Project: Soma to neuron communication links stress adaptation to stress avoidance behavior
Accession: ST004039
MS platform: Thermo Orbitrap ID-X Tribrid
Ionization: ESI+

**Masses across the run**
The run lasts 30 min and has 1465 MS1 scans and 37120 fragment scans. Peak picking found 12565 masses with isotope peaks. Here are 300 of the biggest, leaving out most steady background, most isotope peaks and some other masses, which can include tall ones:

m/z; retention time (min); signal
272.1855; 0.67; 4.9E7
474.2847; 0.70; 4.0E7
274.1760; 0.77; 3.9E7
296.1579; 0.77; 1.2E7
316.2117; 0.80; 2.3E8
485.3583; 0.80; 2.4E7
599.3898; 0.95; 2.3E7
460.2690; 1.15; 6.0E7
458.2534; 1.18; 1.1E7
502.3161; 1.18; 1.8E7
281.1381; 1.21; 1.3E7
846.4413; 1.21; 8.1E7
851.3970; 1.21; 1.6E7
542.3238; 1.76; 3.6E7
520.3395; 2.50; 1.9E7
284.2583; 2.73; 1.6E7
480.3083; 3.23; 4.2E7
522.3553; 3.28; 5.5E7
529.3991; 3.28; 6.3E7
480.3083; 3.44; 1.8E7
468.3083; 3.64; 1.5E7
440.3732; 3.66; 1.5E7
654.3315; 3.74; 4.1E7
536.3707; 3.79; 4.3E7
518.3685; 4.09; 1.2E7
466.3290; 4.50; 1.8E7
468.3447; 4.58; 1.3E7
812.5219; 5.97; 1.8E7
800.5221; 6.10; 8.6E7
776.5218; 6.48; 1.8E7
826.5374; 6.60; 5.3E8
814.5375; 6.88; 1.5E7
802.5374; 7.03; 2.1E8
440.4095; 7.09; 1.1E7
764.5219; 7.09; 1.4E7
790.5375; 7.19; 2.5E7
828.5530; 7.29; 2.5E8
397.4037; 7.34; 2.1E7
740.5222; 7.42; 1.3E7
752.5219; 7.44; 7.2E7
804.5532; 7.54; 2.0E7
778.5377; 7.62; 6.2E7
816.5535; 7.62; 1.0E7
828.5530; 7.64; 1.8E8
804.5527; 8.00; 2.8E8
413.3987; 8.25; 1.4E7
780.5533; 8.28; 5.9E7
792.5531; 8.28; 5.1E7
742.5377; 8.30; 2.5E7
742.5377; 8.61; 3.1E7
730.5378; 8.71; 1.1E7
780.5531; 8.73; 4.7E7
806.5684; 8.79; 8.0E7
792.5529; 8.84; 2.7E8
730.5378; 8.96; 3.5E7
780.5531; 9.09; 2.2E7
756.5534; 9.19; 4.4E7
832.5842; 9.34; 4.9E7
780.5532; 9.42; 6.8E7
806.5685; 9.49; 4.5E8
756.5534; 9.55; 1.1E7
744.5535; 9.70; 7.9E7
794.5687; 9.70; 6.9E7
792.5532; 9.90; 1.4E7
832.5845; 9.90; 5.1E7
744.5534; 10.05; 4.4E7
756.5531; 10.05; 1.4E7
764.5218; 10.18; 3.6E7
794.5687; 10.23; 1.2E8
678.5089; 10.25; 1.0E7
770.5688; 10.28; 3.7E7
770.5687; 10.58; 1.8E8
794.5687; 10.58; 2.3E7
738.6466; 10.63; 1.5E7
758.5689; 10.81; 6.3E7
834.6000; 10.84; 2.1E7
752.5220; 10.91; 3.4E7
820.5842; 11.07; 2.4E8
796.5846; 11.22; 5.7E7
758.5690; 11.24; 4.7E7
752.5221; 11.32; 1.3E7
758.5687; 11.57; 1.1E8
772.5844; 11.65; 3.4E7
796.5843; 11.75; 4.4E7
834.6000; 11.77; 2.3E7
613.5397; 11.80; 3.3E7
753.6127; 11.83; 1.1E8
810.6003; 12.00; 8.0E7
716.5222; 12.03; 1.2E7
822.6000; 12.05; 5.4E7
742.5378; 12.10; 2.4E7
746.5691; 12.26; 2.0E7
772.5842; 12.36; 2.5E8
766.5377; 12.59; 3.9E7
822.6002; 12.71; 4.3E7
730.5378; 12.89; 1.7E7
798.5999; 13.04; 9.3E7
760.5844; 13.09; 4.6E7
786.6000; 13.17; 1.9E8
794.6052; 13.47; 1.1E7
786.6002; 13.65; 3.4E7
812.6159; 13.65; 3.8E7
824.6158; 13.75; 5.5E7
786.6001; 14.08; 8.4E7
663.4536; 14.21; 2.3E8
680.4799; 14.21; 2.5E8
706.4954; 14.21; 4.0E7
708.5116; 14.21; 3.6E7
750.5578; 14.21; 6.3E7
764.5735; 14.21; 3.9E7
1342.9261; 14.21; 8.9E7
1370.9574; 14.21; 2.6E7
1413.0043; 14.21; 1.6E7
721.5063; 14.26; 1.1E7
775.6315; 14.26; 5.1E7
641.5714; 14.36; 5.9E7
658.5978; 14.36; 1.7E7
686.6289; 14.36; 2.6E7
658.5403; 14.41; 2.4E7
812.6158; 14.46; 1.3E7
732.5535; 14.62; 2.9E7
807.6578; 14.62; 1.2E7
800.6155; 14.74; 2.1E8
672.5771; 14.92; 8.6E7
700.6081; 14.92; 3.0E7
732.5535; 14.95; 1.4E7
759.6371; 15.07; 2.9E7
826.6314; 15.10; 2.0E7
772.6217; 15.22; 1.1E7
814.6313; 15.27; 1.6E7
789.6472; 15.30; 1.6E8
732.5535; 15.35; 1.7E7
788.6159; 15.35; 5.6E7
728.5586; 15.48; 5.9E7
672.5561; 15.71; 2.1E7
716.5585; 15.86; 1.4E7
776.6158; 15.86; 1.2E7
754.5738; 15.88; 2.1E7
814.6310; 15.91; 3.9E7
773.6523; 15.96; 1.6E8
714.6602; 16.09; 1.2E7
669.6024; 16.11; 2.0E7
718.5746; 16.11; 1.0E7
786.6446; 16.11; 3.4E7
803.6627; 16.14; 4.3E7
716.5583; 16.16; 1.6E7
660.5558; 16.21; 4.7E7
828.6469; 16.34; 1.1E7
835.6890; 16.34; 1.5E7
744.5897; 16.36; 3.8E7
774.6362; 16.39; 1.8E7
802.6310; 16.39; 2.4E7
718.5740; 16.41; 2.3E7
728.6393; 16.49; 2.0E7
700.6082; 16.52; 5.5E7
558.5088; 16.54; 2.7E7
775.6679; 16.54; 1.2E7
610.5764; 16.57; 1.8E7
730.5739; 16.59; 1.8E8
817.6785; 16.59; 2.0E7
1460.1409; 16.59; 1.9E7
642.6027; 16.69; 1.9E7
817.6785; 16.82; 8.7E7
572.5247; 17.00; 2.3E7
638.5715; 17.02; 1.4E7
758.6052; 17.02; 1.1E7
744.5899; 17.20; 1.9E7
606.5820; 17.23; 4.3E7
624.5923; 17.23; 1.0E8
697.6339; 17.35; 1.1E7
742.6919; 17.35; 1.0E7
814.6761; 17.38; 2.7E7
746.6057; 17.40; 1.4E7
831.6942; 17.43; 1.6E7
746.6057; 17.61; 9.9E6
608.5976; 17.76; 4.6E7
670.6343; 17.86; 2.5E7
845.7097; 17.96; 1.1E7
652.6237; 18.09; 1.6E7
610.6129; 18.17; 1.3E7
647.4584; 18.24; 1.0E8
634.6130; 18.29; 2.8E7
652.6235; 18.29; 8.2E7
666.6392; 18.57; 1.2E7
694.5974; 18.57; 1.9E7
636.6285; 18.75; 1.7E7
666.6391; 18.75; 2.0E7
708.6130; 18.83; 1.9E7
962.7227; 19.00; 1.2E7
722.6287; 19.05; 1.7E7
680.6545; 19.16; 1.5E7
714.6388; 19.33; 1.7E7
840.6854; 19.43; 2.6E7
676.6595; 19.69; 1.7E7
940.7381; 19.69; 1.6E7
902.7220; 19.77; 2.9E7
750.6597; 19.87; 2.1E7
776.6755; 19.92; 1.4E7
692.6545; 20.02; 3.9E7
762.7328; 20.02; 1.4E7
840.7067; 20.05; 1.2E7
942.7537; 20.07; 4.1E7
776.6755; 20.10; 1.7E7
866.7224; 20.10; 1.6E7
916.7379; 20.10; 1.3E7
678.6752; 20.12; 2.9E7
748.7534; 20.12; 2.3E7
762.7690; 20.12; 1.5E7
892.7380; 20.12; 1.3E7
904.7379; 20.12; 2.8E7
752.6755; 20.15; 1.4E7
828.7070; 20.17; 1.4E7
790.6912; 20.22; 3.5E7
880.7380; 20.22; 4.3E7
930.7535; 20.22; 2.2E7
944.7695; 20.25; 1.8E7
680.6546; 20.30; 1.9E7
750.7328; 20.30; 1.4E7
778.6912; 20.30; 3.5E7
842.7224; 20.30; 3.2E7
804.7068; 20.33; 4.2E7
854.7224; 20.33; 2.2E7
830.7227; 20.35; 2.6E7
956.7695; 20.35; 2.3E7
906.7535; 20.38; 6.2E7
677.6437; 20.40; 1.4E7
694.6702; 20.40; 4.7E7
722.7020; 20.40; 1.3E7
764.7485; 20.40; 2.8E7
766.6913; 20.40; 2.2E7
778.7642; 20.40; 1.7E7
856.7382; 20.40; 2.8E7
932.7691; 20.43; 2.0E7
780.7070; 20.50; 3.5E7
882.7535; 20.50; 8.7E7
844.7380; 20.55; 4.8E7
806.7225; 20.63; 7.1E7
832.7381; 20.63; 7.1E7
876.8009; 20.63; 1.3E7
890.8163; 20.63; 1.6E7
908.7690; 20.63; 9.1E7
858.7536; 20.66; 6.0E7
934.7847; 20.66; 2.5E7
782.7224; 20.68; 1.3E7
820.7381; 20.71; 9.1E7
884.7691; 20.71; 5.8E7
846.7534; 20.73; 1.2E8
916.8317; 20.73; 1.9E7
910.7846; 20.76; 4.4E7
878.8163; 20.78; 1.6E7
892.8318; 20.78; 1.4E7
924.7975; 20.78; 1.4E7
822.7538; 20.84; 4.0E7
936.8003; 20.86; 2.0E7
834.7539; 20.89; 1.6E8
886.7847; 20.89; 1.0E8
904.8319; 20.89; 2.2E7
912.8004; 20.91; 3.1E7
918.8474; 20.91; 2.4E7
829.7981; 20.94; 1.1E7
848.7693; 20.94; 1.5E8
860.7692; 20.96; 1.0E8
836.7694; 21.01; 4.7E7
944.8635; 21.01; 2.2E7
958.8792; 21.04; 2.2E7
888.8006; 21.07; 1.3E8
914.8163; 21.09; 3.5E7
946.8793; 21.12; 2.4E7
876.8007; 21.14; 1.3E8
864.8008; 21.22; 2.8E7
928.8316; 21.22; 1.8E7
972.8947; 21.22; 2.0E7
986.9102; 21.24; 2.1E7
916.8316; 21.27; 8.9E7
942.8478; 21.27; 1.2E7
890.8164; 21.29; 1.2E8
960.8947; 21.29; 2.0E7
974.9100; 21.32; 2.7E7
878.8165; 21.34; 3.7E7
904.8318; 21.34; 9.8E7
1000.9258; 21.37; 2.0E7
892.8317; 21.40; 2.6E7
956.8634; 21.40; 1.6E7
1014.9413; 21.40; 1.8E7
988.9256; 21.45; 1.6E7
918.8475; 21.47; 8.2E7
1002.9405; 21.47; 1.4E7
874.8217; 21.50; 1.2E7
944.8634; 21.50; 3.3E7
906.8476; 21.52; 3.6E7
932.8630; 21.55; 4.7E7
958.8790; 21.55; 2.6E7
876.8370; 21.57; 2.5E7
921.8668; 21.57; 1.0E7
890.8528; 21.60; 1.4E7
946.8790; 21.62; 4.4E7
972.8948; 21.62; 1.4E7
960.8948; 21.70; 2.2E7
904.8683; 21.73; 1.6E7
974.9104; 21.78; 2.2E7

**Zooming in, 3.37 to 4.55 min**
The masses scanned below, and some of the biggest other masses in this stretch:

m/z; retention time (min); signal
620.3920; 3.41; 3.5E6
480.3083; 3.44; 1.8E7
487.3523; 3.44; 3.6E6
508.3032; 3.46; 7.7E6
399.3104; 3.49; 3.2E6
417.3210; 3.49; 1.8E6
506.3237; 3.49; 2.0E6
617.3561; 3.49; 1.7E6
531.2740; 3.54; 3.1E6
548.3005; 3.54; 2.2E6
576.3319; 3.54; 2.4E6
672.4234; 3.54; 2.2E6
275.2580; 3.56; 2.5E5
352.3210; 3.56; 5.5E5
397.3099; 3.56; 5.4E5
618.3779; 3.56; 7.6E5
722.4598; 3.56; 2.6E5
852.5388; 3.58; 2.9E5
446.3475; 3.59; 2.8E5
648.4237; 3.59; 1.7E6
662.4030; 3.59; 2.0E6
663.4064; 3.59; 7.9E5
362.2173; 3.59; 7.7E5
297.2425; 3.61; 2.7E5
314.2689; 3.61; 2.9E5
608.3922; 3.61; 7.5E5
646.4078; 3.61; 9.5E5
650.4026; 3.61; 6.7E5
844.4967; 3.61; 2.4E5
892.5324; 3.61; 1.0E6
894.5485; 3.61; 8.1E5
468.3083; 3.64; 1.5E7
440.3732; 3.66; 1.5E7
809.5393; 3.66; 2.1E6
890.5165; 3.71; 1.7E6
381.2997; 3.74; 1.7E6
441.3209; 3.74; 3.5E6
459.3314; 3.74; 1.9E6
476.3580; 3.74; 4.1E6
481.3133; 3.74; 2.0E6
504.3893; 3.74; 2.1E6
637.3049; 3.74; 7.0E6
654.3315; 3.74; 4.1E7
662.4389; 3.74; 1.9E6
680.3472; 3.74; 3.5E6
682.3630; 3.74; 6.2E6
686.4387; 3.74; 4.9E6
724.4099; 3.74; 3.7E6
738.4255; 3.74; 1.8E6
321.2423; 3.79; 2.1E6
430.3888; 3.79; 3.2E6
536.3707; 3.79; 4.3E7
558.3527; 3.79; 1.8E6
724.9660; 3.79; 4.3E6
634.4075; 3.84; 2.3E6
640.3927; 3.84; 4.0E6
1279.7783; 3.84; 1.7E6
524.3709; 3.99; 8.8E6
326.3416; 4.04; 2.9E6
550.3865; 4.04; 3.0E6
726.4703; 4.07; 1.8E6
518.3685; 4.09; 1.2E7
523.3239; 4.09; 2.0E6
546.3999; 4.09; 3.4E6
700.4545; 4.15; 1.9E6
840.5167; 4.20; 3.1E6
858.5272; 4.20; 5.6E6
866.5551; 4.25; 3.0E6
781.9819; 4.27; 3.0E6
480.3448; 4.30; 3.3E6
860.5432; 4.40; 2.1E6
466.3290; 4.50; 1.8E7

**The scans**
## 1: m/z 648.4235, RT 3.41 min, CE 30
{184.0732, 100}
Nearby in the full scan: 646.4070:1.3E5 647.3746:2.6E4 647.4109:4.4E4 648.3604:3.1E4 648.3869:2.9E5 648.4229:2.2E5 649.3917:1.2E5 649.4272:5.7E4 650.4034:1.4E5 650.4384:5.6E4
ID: Tentative composition C33H63NO9P+. The spectrum may be mixed.
Peak formulas, by exact mass:
  184.0732 C5H15NO4P+

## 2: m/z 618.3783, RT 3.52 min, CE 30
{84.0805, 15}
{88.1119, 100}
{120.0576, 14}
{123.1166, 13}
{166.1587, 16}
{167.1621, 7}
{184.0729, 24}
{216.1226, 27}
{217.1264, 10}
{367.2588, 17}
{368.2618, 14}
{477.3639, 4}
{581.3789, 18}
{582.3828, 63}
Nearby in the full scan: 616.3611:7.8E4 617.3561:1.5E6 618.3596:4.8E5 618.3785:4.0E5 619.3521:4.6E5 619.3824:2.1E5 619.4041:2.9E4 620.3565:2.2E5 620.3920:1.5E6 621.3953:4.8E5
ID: A weak lead: PE 26:3;O, C31H56NO9P, [M+H]+. A better scan would help confirm this. The spectrum may be mixed.
Peak formulas, by exact mass:
  216.1226 C10H18NO4+
  184.0729 C5H15NO4P+
  166.1587 C11H20N+
  123.1166 C9H15+
  88.1119 C5H14N+
  84.0805 C5H10N+

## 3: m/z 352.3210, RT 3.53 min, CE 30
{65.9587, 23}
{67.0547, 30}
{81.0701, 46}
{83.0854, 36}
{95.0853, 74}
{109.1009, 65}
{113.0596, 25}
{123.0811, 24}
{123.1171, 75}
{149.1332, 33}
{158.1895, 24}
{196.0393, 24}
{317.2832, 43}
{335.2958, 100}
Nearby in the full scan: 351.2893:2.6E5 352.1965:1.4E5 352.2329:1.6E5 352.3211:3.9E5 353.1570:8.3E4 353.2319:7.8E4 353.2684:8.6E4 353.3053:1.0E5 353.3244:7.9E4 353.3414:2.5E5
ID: Tentative composition C22H42NO2+. The spectrum may be mixed.
Peak formulas, by exact mass:
  317.2832 C22H37O+ loss of H2O + NH3
  158.1895 C10H24N+ loss of C12H18O2
  123.1171 C9H15+
  123.0811 C8H11O+
  113.0596 C6H9O2+
  109.1009 C8H13+
  95.0853 C7H11+
  83.0854 C6H11+
  81.0701 C6H9+
  67.0547 C5H7+

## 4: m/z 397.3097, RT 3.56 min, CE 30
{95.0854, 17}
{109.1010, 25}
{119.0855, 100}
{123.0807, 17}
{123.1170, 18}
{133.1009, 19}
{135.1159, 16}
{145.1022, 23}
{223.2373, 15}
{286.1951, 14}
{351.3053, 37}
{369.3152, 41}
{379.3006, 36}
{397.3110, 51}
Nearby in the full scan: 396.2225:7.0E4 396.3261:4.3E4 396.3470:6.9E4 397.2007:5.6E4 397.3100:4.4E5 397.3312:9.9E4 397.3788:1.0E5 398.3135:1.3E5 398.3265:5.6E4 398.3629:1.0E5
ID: Composition C27H41O2+; not identified further.
Peak formulas, by exact mass:
  397.3110 C27H41O2+ precursor
  369.3152 C26H41O+ loss of CO
  135.1159 C10H15+
  133.1009 C10H13+
  123.1170 C9H15+
  123.0807 C8H11O+
  119.0855 C9H11+
  109.1010 C8H13+
  95.0854 C7H11+

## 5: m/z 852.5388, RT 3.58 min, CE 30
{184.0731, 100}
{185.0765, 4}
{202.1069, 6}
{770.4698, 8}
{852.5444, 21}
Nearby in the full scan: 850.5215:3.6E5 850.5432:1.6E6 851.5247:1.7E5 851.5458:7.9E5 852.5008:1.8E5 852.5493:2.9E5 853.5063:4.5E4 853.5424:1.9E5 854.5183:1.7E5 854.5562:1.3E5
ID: Tentative composition C46H79NO11P+. Likely class: Glycerophospholipids.
Peak formulas, by exact mass:
  852.5444 C46H79NO11P+ precursor
  202.1069 C9H16NO4+
  184.0731 C5H15NO4P+

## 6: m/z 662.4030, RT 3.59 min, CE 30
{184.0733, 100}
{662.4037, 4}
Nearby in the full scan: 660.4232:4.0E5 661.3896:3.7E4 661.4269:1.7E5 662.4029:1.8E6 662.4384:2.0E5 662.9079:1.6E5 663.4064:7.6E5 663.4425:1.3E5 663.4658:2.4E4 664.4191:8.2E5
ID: Ion C33H61NO10P+, likely [M+H]+ of C33H60NO10P; structure open. Likely class: Glycerophospholipids.
Peak formulas, by exact mass:
  662.4037 C33H61NO10P+ precursor
  184.0733 C5H15NO4P+

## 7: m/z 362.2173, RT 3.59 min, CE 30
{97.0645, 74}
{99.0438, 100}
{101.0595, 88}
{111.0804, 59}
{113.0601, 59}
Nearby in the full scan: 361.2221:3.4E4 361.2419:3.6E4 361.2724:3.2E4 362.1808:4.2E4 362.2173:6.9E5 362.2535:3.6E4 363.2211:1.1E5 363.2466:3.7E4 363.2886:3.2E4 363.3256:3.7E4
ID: Ion C17H32NO7+, likely [M+NH4]+ of C17H28O7; structure open.
Peak formulas, by exact mass:
  113.0601 C6H9O2+
  111.0804 C7H11O+
  101.0595 C5H9O2+
  99.0438 C5H7O2+
  97.0645 C6H9O+
Structure candidates for C17H28O7 [M+NH4]+, most likely first:
  [6-oxo-6-(2-prop-2-enoyloxyethoxy)hexyl] 6-hydroxyhexanoate, C=CC(=O)OCCOC(=O)CCCCCOC(=O)CCCCCO: 0.11
  C=CC(=O)OCCCOC(C1COC(C)(C)O1)C1COC(C)(C)O1: 0.04
  none of these: 0.85

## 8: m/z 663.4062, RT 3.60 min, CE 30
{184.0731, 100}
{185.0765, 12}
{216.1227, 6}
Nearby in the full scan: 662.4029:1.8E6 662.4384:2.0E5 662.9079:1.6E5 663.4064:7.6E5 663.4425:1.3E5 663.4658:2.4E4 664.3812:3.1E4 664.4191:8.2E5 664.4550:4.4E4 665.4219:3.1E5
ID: Probably PS 27:2, C33H60NO10P, as [M+H]+. What was isolated is the M+1 isotope of that ion.

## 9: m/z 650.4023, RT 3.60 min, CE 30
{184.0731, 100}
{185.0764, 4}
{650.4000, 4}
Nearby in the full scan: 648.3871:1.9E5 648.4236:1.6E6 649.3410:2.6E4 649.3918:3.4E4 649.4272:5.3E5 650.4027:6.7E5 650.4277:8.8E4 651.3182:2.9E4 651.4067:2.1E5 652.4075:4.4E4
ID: Composition C32H61NO10P+; not identified further. Likely class: Glycerophospholipids.
Peak formulas, by exact mass:
  650.4000 C32H61NO10P+ precursor
  184.0731 C5H15NO4P+

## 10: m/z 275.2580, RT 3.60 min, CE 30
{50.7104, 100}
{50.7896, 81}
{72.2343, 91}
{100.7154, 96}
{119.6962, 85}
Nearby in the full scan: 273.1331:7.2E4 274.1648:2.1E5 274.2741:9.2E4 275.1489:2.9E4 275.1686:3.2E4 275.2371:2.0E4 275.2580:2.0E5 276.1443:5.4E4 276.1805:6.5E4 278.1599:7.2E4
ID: Composition C16H35O3+; not identified further. A better scan would help confirm this. Much of the strong signal is not assigned to this ion.

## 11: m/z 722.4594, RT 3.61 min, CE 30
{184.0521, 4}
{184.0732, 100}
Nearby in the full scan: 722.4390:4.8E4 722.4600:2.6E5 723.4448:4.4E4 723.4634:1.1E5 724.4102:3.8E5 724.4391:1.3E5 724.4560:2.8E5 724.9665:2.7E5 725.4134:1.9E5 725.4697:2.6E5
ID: A weak lead: PC 28:2;O3, C36H68NO11P, [M+H]+. A better scan would help confirm this.
Peak formulas, by exact mass:
  184.0732 C5H15NO4P+

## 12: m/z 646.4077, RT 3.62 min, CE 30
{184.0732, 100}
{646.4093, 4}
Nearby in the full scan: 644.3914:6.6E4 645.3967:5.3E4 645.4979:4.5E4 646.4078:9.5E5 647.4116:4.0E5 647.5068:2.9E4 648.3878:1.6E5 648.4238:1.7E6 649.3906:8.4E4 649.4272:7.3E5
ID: Tentative composition C33H61NO9P+.
Peak formulas, by exact mass:
  646.4093 C33H61NO9P+ precursor
  184.0732 C5H15NO4P+

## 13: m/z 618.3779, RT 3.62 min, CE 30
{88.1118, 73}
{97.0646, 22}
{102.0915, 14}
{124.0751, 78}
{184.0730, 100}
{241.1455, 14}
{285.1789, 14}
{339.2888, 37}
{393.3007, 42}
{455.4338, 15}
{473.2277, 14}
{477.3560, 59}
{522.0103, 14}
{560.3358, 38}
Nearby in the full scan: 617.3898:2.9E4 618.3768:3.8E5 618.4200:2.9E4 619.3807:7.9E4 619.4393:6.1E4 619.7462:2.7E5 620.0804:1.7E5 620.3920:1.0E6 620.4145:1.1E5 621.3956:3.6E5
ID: Tentative composition C31H57NO9P+. A better scan would help confirm this.
Peak formulas, by exact mass:
  477.3560 C29H49O5+ loss of C2H8NO4P
  473.2277 C23H38O8P+ loss of C8H19NO
  339.2888 C21H39O3+
  241.1455 C16H19NO+•
  184.0730 C5H15NO4P+
  124.0751 C7H10NO+
  102.0915 C5H12NO+
  97.0646 C6H9O+
  88.1118 C5H14N+

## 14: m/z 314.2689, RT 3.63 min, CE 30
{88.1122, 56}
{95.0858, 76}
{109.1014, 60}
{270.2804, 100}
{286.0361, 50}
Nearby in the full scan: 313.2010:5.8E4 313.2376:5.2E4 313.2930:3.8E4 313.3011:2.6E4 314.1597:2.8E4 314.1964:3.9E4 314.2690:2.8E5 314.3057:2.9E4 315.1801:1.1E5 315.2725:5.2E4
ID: Composition C18H36NO3+; not identified further.
Peak formulas, by exact mass:
  109.1014 C8H13+
  95.0858 C7H11+
  88.1122 C5H14N+

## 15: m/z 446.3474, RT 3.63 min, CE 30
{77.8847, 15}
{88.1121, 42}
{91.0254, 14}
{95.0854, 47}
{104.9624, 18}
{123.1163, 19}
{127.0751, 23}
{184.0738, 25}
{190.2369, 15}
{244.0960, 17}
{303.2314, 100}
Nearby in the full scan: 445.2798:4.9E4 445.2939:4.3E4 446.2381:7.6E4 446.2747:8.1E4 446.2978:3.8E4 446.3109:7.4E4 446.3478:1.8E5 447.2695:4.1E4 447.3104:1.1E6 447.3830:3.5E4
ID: Tentative composition C24H48NO6+. This ion alone may not settle the call. The spectrum may be mixed.

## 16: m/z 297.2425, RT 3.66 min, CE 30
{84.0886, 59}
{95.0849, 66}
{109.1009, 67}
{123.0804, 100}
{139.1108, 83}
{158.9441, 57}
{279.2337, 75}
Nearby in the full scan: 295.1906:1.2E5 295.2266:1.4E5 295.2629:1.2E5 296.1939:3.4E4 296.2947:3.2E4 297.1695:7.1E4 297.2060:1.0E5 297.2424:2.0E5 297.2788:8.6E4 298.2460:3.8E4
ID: Tentative composition C18H33O3+. The spectrum may be mixed.
Peak formulas, by exact mass:
  139.1108 C9H15O+ loss of C9H18O2
  123.0804 C8H11O+ loss of C10H22O2
  109.1009 C8H13+ loss of C10H20O3
  95.0849 C7H11+

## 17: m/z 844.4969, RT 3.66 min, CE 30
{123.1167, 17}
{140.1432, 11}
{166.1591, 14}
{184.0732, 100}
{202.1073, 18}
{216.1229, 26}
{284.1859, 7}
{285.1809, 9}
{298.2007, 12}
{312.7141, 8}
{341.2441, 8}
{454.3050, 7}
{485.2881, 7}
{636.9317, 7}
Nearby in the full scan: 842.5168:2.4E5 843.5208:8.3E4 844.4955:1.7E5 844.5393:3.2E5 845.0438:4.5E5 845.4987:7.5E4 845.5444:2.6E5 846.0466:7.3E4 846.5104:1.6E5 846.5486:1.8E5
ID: By mass alone: 166.1591 C11H20N+, 140.1432 C9H18N+, 123.1167 C9H15+. The spectrum may be mixed.

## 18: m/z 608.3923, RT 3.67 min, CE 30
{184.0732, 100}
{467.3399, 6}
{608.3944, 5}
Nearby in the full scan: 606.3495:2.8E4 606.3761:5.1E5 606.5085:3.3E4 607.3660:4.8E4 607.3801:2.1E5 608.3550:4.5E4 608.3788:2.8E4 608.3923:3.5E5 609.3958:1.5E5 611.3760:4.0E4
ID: A weak lead: PC 22:1;O, C30H58NO9P, [M+H]+.
Peak formulas, by exact mass:
  608.3944 C30H59NO9P+ precursor
  184.0732 C5H15NO4P+

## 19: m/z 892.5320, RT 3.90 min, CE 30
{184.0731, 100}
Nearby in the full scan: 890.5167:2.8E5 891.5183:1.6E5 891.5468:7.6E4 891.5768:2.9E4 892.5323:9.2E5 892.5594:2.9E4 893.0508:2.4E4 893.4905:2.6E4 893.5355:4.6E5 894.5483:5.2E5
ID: Tentative composition C46H80NNaO12P+. This ion alone may not settle the call.

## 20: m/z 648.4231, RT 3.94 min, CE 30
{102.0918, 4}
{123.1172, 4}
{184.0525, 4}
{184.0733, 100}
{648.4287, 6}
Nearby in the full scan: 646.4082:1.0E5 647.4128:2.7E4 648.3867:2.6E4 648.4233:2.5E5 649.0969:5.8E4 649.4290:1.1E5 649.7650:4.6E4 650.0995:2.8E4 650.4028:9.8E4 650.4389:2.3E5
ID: A weak lead: PS 27:0, C33H64NO10P, [M+H-H2O]+.
Peak formulas, by exact mass:
  648.4287 C33H63NO9P+ precursor
  184.0733 C5H15NO4P+
  123.1172 C9H15+
  102.0918 C5H12NO+

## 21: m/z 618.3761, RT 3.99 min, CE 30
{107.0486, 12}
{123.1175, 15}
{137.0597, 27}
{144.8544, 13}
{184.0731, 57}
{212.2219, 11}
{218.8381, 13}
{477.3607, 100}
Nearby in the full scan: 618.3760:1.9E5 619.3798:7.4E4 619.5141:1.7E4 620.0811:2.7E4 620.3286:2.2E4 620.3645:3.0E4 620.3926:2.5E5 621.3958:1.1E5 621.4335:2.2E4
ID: Tentative composition C31H57NO9P+. A better scan would help confirm this.

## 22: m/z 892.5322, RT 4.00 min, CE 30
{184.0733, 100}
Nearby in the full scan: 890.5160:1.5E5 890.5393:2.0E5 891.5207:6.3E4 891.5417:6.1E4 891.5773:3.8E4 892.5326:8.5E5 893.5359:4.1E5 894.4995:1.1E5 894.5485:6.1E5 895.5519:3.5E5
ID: Tentative composition C46H80NNaO12P+. This ion alone may not settle the call.

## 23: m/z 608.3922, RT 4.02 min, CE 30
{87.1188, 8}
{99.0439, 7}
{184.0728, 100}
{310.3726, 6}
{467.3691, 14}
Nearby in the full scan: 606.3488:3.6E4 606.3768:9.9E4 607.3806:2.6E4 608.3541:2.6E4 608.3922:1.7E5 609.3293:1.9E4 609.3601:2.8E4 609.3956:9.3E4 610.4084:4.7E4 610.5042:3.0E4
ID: Tentative composition C30H59NO9P+.
Peak formulas, by exact mass:
  184.0728 C5H15NO4P+
  99.0439 C5H7O2+

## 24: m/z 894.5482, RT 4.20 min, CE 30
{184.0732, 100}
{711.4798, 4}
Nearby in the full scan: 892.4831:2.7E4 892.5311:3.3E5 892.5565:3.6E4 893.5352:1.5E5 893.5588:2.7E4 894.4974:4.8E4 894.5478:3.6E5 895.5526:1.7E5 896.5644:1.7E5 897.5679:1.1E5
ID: Tentative composition C48H81NO12P+. A better scan would help confirm this.
Peak formulas, by exact mass:
  184.0732 C5H15NO4P+

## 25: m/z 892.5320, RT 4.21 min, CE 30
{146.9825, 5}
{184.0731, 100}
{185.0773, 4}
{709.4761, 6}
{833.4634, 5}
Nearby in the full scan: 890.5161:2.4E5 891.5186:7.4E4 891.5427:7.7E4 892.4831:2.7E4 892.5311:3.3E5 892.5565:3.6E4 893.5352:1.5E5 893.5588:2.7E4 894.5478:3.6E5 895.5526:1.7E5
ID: Tentative composition C46H80NNaO12P+. This ion alone may not settle the call.
Peak formulas, by exact mass:
  709.4761 C38H71NaO8P+ loss of C8H9NO4

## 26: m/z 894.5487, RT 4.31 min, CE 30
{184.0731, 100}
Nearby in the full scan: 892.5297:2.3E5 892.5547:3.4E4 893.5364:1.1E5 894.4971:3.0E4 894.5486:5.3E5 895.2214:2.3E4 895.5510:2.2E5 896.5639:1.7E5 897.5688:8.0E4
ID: Tentative composition C48H81NO12P+. A better scan would help confirm this.
Peak formulas, by exact mass:
  184.0731 C5H15NO4P+

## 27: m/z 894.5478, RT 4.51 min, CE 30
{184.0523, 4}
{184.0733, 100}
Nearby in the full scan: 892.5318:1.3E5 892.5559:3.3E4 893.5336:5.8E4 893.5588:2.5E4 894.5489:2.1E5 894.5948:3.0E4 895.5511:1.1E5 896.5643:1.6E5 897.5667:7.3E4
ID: Tentative composition C48H81NO12P+.
Peak formulas, by exact mass:
  184.0733 C5H15NO4P+

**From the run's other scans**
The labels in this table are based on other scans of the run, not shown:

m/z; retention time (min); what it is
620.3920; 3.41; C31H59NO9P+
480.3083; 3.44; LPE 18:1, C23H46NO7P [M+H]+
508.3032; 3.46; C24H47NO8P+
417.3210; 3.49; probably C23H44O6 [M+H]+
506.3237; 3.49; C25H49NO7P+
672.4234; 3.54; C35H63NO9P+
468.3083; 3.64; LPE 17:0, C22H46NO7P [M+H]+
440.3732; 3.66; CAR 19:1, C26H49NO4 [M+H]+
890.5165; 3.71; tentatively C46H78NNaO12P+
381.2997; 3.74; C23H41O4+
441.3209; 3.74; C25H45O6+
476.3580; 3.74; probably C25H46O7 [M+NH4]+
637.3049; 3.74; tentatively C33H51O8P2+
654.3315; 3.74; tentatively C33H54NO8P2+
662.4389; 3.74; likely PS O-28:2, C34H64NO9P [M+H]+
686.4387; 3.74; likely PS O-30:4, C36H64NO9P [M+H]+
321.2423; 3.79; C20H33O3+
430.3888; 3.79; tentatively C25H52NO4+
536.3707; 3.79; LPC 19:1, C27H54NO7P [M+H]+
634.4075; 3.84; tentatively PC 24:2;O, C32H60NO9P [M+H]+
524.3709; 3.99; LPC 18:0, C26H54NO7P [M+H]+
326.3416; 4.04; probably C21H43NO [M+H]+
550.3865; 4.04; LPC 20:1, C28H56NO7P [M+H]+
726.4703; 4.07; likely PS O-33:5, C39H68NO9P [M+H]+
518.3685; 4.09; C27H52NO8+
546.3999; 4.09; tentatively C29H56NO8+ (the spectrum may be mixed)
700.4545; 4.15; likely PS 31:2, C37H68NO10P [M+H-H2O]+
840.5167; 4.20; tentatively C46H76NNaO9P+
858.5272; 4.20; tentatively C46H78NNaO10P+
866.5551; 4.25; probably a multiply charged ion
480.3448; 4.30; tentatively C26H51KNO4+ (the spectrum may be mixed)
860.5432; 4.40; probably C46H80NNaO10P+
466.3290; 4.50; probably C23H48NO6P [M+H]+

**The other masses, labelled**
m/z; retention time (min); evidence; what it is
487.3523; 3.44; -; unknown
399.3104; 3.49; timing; probably [M+H-H2O]+ of the molecule that gives 417.3210 (C23H44O6)
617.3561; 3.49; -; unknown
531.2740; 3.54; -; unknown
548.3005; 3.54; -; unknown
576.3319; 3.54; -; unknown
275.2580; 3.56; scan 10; probably C16H35O3+ (the spectrum may be mixed)
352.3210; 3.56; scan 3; tentatively C22H42NO2+ (the spectrum may be mixed)
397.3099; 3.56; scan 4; C27H41O2+
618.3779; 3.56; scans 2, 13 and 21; tentatively PE 26:3;O, C31H56NO9P [M+H]+ (the spectrum may be mixed)
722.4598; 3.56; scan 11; tentatively PC 28:2;O3, C36H68NO11P [M+H]+
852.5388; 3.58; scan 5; tentatively C46H79NO11P+
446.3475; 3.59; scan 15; tentatively C24H48NO6+ (the spectrum may be mixed)
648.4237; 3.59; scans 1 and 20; tentatively PS 27:0, C33H64NO10P [M+H-H2O]+
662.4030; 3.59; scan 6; probably C33H60NO10P [M+H]+
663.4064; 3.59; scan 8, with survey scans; probably an isotope peak of 662.4030
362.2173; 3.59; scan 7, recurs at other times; probably C17H28O7 [M+NH4]+ (perhaps background, or a peak's tail)
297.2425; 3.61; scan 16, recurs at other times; tentatively C18H33O3+ (the spectrum may be mixed) (perhaps background, or a peak's tail)
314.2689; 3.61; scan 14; C18H36NO3+
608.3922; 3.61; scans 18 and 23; tentatively PC 22:1;O, C30H58NO9P [M+H]+
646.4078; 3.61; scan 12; tentatively C33H61NO9P+
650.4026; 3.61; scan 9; C32H61NO10P+
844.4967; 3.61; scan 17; unknown
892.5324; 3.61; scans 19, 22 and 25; tentatively C46H80NNaO12P+
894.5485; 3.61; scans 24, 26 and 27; tentatively C48H81NO12P+
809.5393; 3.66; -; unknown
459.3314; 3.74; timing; probably [M+H]+ of the molecule that gives 476.3580 (C25H46O7)
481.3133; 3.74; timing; probably [M+Na]+ of the molecule that gives 476.3580 (C25H46O7)
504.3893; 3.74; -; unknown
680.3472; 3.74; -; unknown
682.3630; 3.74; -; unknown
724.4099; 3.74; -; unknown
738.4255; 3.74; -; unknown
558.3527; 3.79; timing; probably [M+Na]+ of the molecule that gives 536.3707 (LPC 19:1)
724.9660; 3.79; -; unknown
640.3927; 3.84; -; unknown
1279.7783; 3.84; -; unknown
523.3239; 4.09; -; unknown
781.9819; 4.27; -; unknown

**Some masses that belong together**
- At 3.49 min, 2 masses probably come from one molecule, C23H44O6: 417.3210 [M+H]+ and 399.3104 [M+H-H2O]+.
- At 3.74 min, 3 masses probably come from one molecule, C25H46O7: 476.3580 [M+NH4]+, 459.3314 [M+H]+ and 481.3133 [M+Na]+.
- At 3.79 min, 2 masses probably come from one molecule, LPC 19:1 (C27H54NO7P): 536.3707 [M+H]+ and 558.3527 [M+Na]+.